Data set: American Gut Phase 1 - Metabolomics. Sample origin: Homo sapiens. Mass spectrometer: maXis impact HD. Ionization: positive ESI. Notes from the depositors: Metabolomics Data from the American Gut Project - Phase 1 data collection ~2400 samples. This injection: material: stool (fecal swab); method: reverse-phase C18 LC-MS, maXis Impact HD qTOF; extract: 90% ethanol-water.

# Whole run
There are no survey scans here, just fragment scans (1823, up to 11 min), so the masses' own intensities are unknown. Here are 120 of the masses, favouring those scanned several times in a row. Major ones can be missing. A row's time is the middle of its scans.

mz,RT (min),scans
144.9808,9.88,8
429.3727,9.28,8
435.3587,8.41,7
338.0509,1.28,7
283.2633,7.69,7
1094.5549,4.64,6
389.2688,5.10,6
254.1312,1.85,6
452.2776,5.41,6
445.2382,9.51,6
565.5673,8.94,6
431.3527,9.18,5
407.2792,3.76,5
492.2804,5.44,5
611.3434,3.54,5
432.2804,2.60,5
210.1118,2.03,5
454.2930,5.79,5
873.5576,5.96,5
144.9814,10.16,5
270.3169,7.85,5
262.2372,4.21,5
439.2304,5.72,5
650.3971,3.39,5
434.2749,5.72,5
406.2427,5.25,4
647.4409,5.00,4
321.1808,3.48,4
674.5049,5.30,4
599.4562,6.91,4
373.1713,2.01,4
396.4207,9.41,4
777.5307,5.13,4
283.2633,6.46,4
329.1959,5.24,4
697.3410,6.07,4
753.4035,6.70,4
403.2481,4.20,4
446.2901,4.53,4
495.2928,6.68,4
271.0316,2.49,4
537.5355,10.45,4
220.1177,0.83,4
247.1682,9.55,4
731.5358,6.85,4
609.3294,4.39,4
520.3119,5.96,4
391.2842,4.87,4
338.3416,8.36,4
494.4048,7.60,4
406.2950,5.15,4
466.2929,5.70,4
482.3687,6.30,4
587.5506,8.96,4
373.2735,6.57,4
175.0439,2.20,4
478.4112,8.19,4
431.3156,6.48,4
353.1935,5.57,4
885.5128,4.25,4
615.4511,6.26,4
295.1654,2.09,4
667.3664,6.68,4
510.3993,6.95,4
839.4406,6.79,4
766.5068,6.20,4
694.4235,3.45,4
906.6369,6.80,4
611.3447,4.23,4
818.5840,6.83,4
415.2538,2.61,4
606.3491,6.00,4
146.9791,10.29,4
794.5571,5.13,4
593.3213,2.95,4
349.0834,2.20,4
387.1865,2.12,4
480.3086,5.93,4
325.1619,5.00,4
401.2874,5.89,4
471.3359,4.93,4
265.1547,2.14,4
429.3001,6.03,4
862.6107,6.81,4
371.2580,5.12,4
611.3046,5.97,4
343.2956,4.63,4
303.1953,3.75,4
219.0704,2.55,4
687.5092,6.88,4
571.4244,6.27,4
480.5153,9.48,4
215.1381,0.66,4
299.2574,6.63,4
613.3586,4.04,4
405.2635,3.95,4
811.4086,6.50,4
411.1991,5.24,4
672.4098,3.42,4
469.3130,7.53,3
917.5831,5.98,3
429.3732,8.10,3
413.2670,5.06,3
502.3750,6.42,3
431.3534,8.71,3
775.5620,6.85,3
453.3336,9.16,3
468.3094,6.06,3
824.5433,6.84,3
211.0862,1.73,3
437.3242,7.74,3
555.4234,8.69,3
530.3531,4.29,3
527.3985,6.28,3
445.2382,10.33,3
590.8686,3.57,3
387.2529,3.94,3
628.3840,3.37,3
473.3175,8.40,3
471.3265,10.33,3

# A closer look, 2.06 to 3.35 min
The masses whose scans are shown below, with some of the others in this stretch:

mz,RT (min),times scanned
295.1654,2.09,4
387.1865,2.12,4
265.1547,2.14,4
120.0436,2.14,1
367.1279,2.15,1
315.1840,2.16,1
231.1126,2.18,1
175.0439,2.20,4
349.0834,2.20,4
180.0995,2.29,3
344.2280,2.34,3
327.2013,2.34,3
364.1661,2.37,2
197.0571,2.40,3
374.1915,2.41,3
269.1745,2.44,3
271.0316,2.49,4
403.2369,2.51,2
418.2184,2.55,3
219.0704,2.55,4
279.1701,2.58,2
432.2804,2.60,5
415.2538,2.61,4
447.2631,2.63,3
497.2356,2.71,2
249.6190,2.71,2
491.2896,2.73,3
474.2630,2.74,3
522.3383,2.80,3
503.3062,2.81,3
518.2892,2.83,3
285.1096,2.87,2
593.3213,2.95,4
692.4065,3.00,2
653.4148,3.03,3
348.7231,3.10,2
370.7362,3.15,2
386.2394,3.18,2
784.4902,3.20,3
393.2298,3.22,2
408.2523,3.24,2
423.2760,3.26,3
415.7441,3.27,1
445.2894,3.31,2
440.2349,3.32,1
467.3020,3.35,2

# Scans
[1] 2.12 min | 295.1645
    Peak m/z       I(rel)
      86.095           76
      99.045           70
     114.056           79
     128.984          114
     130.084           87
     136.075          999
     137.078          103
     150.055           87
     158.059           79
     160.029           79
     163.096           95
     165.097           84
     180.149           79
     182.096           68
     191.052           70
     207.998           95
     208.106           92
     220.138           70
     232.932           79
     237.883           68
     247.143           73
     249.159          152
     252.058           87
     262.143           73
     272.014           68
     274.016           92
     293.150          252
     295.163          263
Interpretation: Tentatively H-Tyr-Leu-OH, CC(C)CC(NC(=O)C(N)Cc1ccc(O)cc1)C(=O)O or a related isomer (C15H22N2O4, [M+H]+). Likely class: Carboxylic acids and derivatives.
Peaks:
- 295.163 C15H23N2O4+ precursor
- 249.159 C14H21N2O2+ (CH2O2 lost)
- 247.143 C14H19N2O2+ (CH4O2 lost)
- 182.096 C13H12N+
- 163.096 C7H15O4+
- 158.059 C10H8NO+
- 150.055 C8H8NO2+
- 136.075 C8H10NO+
- 99.045 C5H7O2+
- 86.095 C5H12N+
Possible structures for C15H22N2O4 [M+H]+ (probability):
- H-Tyr-Leu-OH, CC(C)CC(NC(=O)C(N)Cc1ccc(O)cc1)C(=O)O, p=0.14
- H-Leu-Tyr-OH, CC(C)CC(N)C(=O)NC(Cc1ccc(O)cc1)C(=O)O, p=0.04
- H-Tyr-Ile-OH, CCC(C)C(NC(=O)C(N)Cc1ccc(O)cc1)C(=O)O, p=0.04
- something else, p=0.78

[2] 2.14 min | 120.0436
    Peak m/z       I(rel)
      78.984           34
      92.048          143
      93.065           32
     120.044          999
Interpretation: The ion is C7H6NO+. A better scan would help confirm this.

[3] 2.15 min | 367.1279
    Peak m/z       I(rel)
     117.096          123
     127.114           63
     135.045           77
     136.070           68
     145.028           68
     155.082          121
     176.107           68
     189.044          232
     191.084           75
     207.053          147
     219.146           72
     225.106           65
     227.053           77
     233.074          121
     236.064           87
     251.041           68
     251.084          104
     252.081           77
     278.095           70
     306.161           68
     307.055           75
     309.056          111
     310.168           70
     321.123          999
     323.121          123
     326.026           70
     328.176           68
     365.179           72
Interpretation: Ion formula probably C18H18F3N2O3+. A better scan would help confirm this.

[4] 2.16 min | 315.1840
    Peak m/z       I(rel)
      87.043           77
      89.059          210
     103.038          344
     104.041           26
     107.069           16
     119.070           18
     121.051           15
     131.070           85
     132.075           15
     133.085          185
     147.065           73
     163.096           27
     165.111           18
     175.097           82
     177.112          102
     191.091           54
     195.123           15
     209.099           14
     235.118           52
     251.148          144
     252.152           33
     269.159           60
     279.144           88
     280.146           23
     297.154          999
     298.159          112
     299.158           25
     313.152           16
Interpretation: Reads as magnesium adduct ion (MgC15H31O3S+).

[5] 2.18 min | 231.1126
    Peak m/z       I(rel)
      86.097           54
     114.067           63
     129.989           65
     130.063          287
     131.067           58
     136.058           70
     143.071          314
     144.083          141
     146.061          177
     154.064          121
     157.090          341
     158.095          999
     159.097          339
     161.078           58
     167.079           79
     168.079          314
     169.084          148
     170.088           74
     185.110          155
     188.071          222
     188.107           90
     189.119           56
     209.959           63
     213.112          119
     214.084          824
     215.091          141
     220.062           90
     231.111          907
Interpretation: The ion is C13H15N2O2+. A better scan would help confirm this.

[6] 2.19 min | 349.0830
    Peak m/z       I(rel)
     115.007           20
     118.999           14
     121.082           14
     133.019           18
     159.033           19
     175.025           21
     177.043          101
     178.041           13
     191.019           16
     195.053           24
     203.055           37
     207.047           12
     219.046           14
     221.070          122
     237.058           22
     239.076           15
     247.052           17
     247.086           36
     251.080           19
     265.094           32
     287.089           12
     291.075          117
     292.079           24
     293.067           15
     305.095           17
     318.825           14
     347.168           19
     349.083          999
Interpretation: Reads as calcium adduct ion (CaC12H21O9+).

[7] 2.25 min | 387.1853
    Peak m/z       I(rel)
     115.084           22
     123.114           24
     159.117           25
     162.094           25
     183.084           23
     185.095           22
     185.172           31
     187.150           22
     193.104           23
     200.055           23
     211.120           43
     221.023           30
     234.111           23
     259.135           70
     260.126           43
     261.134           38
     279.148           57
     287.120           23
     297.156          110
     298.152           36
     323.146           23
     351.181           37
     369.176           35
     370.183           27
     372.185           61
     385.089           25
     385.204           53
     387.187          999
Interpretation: By mass alone: 159.117 C12H15+.

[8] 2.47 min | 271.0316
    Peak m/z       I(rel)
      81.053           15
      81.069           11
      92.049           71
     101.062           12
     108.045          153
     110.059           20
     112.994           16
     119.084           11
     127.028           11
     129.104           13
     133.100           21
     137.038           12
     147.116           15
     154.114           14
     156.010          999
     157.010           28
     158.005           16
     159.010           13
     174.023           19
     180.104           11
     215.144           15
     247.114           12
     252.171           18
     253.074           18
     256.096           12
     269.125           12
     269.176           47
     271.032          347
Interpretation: [M+H]+ of C9H10N4O2S2: sulfamethizole, Cc1nnc(NS(=O)(=O)c2ccc(N)cc2)s1. Likely class: Benzene and substituted derivatives.
Peaks:
- 271.032 C9H11N4O2S2+ precursor
- 156.010 C6H6NO2S+
- 108.045 C6H6NO+
- 92.049 C6H6N+
Possible structures for C9H10N4O2S2 [M+H]+ (probability):
- sulfamethizole, Cc1nnc(NS(=O)(=O)c2ccc(N)cc2)s1, p=0.91
- something else, p=0.09

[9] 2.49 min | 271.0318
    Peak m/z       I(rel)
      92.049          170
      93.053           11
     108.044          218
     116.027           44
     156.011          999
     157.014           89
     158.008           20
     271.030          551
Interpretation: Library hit: sulfamethizole; C9H10N4O2S2; [M+H]+; c1cc(S(=O)(=O)Nc2nnc(C)s2)ccc1N. Class: Benzenoids > Benzene and substituted derivatives.
Peaks:
- 271.030 C9H11N4O2S2+ precursor
- 158.008 C6H8NS2+
- 156.011 C6H6NO2S+
- 116.027 C3H6N3S+
- 108.044 C6H6NO+
- 92.049 C6H6N+

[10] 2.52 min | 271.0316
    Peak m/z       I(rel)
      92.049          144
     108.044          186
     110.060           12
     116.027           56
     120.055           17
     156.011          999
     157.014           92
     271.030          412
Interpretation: sulfamethizole, C9H10N4O2S2, [M+H]+, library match (level 2). SMILES Cc1nnc(NS(=O)(=O)c2ccc(N)cc2)s1.
Peaks:
- 271.030 C9H11N4O2S2+ precursor
- 156.011 C6H6NO2S+
- 116.027 C3H6N3S+
- 108.044 C6H6NO+
- 92.049 C6H6N+

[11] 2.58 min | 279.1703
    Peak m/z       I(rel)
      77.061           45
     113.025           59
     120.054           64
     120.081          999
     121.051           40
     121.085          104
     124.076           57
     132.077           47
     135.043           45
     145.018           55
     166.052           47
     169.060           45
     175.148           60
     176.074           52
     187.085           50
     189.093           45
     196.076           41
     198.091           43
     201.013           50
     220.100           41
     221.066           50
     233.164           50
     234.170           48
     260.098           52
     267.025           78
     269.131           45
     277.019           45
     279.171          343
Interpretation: Ion C15H23N2O3+, likely [M+H]+ of C15H22N2O3; structure open. Likely class: Carboxylic acids and derivatives.
Peaks:
- 279.171 C15H23N2O3+ precursor
- 233.164 C14H21N2O+ (CH2O2 lost)
- 198.091 C13H12NO+
- 175.148 C13H19+
- 169.060 C7H9N2O3+
- 135.043 C8H7O2+
- 120.081 C8H10N+

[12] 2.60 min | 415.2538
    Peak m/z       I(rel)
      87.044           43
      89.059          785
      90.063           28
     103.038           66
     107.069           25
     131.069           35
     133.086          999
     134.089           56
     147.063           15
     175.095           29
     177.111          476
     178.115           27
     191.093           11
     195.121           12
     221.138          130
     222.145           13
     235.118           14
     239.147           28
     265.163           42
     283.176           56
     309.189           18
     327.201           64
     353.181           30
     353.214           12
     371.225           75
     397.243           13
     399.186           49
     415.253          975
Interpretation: Neutral formula C18H38O10 ([M+H]+); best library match Nonaethylene glycol, SMILES OCCOCCOCCOCCOCCOCCOCCOCCOCCO.
Peaks:
- 415.253 C18H39O10+ precursor
- 397.243 C18H37O9+ (H2O lost)
- 371.225 C16H35O9+ (C2H4O lost)
- 353.214 C16H33O8+ (C2H6O2 lost)
- 327.201 C14H31O8+ (C4H8O2 lost)
- 309.189 C14H29O7+
- 265.163 C12H25O6+
- 239.147 C10H23O6+
- 221.138 C10H21O5+
- 195.121 C8H19O5+
- 175.095 C8H15O4+
- 133.086 C6H13O3+
- 131.069 C6H11O3+
- 107.069 C4H11O3+
- 89.059 C4H9O2+
- 87.044 C4H7O2+

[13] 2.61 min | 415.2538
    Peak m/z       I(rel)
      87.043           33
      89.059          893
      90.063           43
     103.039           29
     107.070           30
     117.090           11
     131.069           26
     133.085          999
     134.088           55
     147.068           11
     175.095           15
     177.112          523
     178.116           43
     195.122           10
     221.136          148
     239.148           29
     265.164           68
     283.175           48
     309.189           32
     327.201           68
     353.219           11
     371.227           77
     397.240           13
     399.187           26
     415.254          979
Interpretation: Putatively Nonaethylene glycol (C18H38O10, [M+H]+): OCCOCCOCCOCCOCCOCCOCCOCCOCCO.
Peaks:
- 415.254 C18H39O10+ precursor
- 397.240 C18H37O9+ (H2O lost)
- 371.227 C16H35O9+ (C2H4O lost)
- 327.201 C14H31O8+ (C4H8O2 lost)
- 309.189 C14H29O7+
- 283.175 C12H27O7+
- 265.164 C12H25O6+
- 239.148 C10H23O6+
- 221.136 C10H21O5+
- 195.122 C8H19O5+
- 175.095 C8H15O4+
- 133.085 C6H13O3+
- 131.069 C6H11O3+
- 107.070 C4H11O3+
- 89.059 C4H9O2+
- 87.043 C4H7O2+

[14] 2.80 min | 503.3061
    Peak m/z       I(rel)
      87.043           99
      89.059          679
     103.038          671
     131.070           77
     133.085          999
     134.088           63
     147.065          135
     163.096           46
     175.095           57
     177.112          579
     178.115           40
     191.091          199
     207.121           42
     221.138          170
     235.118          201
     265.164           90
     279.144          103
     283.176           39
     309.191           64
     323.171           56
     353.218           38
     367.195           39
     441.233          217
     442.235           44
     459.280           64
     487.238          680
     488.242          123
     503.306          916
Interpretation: The ion is C22H47O12+. Likely class: Organooxygen compounds.
Peaks:
- 503.306 C22H47O12+ precursor
- 459.280 C20H43O11+ (C2H4O lost)
- 441.233 C19H37O11+
- 309.191 C14H29O7+
- 265.164 C12H25O6+
- 235.118 C10H19O6+
- 221.138 C10H21O5+
- 207.121 C9H19O5+
- 191.091 C8H15O5+
- 175.095 C8H15O4+
- 163.096 C7H15O4+
- 147.065 C6H11O4+
- 133.085 C6H13O3+
- 131.070 C6H11O3+
- 103.038 C4H7O3+
- 89.059 C4H9O2+
- 87.043 C4H7O2+

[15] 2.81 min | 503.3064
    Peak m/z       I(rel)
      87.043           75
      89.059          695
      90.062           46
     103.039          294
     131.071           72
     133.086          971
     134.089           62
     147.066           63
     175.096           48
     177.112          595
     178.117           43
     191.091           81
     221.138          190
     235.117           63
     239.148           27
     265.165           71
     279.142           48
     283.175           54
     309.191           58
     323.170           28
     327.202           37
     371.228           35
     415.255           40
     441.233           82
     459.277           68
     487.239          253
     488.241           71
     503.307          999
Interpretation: C22H46O12, [M+H]+: undecaethylene glycol or an isomer (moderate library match). OCCOCCOCCOCCOCCOCCOCCOCCOCCOCCOCCO. (Organooxygen compounds).
Peaks:
- 503.307 C22H47O12+ precursor
- 283.175 C12H27O7+
- 265.165 C12H25O6+
- 239.148 C10H23O6+
- 221.138 C10H21O5+
- 175.096 C8H15O4+
- 133.086 C6H13O3+
- 131.071 C6H11O3+
- 89.059 C4H9O2+
- 87.043 C4H7O2+

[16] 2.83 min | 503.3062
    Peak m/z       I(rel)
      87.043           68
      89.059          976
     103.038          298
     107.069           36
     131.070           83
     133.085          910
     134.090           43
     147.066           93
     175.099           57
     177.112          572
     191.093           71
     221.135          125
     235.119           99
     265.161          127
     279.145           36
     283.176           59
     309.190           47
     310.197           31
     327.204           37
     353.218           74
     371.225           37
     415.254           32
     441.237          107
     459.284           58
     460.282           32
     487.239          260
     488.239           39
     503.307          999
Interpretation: Level 3: C22H46O12 | [M+H]+ | undecaethylene glycol or isomer | C(COCCOCCOCCOCCOCCO)OCCOCCOCCOCCOCCO. (Organic oxygen compounds / Organooxygen compounds).
Peaks:
- 503.307 C22H47O12+ precursor
- 283.176 C12H27O7+
- 133.085 C6H13O3+
- 131.070 C6H11O3+
- 107.069 C4H11O3+
- 89.059 C4H9O2+
- 87.043 C4H7O2+

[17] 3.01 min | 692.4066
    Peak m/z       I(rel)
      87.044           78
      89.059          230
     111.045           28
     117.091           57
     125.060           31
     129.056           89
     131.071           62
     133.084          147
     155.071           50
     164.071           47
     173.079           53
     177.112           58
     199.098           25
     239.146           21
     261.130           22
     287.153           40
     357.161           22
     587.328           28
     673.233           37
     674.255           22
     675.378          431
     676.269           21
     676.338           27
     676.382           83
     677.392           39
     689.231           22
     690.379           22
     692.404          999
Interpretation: The ion is C30H62NO16+.
Peaks:
- 692.404 C30H62NO16+ precursor
- 675.378 C30H59O16+ (NH3 lost)
- 357.161 C28H21+
- 173.079 C8H13O4+
- 131.071 C6H11O3+
- 125.060 C7H9O2+
- 117.091 C6H13O2+
- 89.059 C4H9O2+
- 87.044 C4H7O2+

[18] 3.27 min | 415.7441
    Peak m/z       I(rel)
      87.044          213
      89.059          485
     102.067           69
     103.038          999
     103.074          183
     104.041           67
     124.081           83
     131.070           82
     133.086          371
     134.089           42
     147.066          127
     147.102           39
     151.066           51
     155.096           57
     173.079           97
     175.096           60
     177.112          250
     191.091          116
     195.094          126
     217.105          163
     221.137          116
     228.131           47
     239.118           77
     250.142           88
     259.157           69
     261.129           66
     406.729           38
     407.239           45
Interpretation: By mass alone: 133.086 C6H13O3+, 103.038 C4H7O3+, 89.059 C4H9O2+, 87.044 C4H7O2+. Often a marker: 133.086 (polyethylene glycol unit), 89.059 (polyethylene glycol unit); isomers are possible.

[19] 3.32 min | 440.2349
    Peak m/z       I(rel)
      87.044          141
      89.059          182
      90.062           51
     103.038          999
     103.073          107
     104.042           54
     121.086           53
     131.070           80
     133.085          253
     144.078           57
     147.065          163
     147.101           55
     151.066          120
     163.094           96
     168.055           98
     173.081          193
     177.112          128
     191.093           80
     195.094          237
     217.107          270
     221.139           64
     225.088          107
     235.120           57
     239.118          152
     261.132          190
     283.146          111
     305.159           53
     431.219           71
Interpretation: By mass alone: 168.055 C10H6N3+, 131.070 C6H11O3+, 121.086 C5H13O3+, 103.038 C4H7O3+, 89.059 C4H9O2+, 87.044 C4H7O2+. Often a marker: 89.059 (polyethylene glycol unit); isomers are possible.

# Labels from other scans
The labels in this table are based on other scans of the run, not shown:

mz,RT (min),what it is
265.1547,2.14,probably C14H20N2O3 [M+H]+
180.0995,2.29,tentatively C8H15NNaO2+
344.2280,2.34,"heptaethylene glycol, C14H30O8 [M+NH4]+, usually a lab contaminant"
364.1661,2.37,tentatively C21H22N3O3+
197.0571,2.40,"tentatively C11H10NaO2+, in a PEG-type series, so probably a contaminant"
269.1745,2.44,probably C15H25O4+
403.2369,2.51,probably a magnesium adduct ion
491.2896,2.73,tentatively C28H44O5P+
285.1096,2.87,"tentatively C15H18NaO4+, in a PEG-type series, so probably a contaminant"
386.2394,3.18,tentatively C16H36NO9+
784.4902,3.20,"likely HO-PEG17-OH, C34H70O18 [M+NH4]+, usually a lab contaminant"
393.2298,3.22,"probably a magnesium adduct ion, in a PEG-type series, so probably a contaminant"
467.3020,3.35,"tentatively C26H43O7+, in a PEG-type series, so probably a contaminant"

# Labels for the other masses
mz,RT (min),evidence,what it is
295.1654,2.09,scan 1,"tentatively H-Tyr-Leu-OH or an isomer, C15H22N2O4 [M+H]+"
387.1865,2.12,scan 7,unlabelled
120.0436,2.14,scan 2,probably C7H6NO+
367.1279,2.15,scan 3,tentatively C18H18F3N2O3+
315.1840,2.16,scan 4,probably a magnesium adduct ion
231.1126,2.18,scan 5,probably C13H15N2O2+
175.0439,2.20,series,"likely a PEG-type polymer or detergent, one of a series with steps of C2H4O"
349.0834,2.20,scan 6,probably a calcium adduct ion
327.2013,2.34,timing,"probably [M+H]+ of the molecule that gives 344.2280 (heptaethylene glycol), usually a lab contaminant"
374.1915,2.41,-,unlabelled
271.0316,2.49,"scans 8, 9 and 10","sulfamethizole, C9H10N4O2S2 [M+H]+, often an added standard"
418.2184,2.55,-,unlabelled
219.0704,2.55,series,"likely a PEG-type polymer or detergent, one of a series with steps of C2H4O"
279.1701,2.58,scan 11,probably C15H22N2O3 [M+H]+
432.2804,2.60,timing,"probably [M+NH4]+ of the molecule that gives 415.2538 (putatively Nonaethylene glycol), usually a lab contaminant"
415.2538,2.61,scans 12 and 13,"putatively Nonaethylene glycol, C18H38O10 [M+H]+, usually a lab contaminant"
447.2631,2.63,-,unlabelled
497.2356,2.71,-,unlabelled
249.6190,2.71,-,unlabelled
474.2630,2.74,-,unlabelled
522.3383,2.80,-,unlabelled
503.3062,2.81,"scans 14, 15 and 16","tentatively undecaethylene glycol or an isomer, C22H46O12 [M+H]+, usually a lab contaminant"
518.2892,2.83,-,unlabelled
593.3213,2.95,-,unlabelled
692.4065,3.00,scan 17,C30H62NO16+
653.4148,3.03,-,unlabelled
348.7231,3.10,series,"likely a PEG-type polymer or detergent, one of a series with steps of C2H4O"
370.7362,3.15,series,"likely a PEG-type polymer or detergent, one of a series with steps of C2H4O"
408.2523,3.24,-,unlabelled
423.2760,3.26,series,"likely a PEG-type polymer or detergent, one of a series with steps of C2H4O"
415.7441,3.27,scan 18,unlabelled
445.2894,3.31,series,"likely a PEG-type polymer or detergent, one of a series with steps of C2H4O"
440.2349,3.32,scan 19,unlabelled

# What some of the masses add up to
- At 2.34 min, 2 masses probably come from one molecule, heptaethylene glycol (C14H30O8), usually a lab contaminant: 344.2280 [M+NH4]+ and 327.2013 [M+H]+.
- At 2.61 min, 2 masses probably come from one molecule, putatively Nonaethylene glycol (C18H38O10), usually a lab contaminant: 415.2538 [M+H]+ and 432.2804 [M+NH4]+.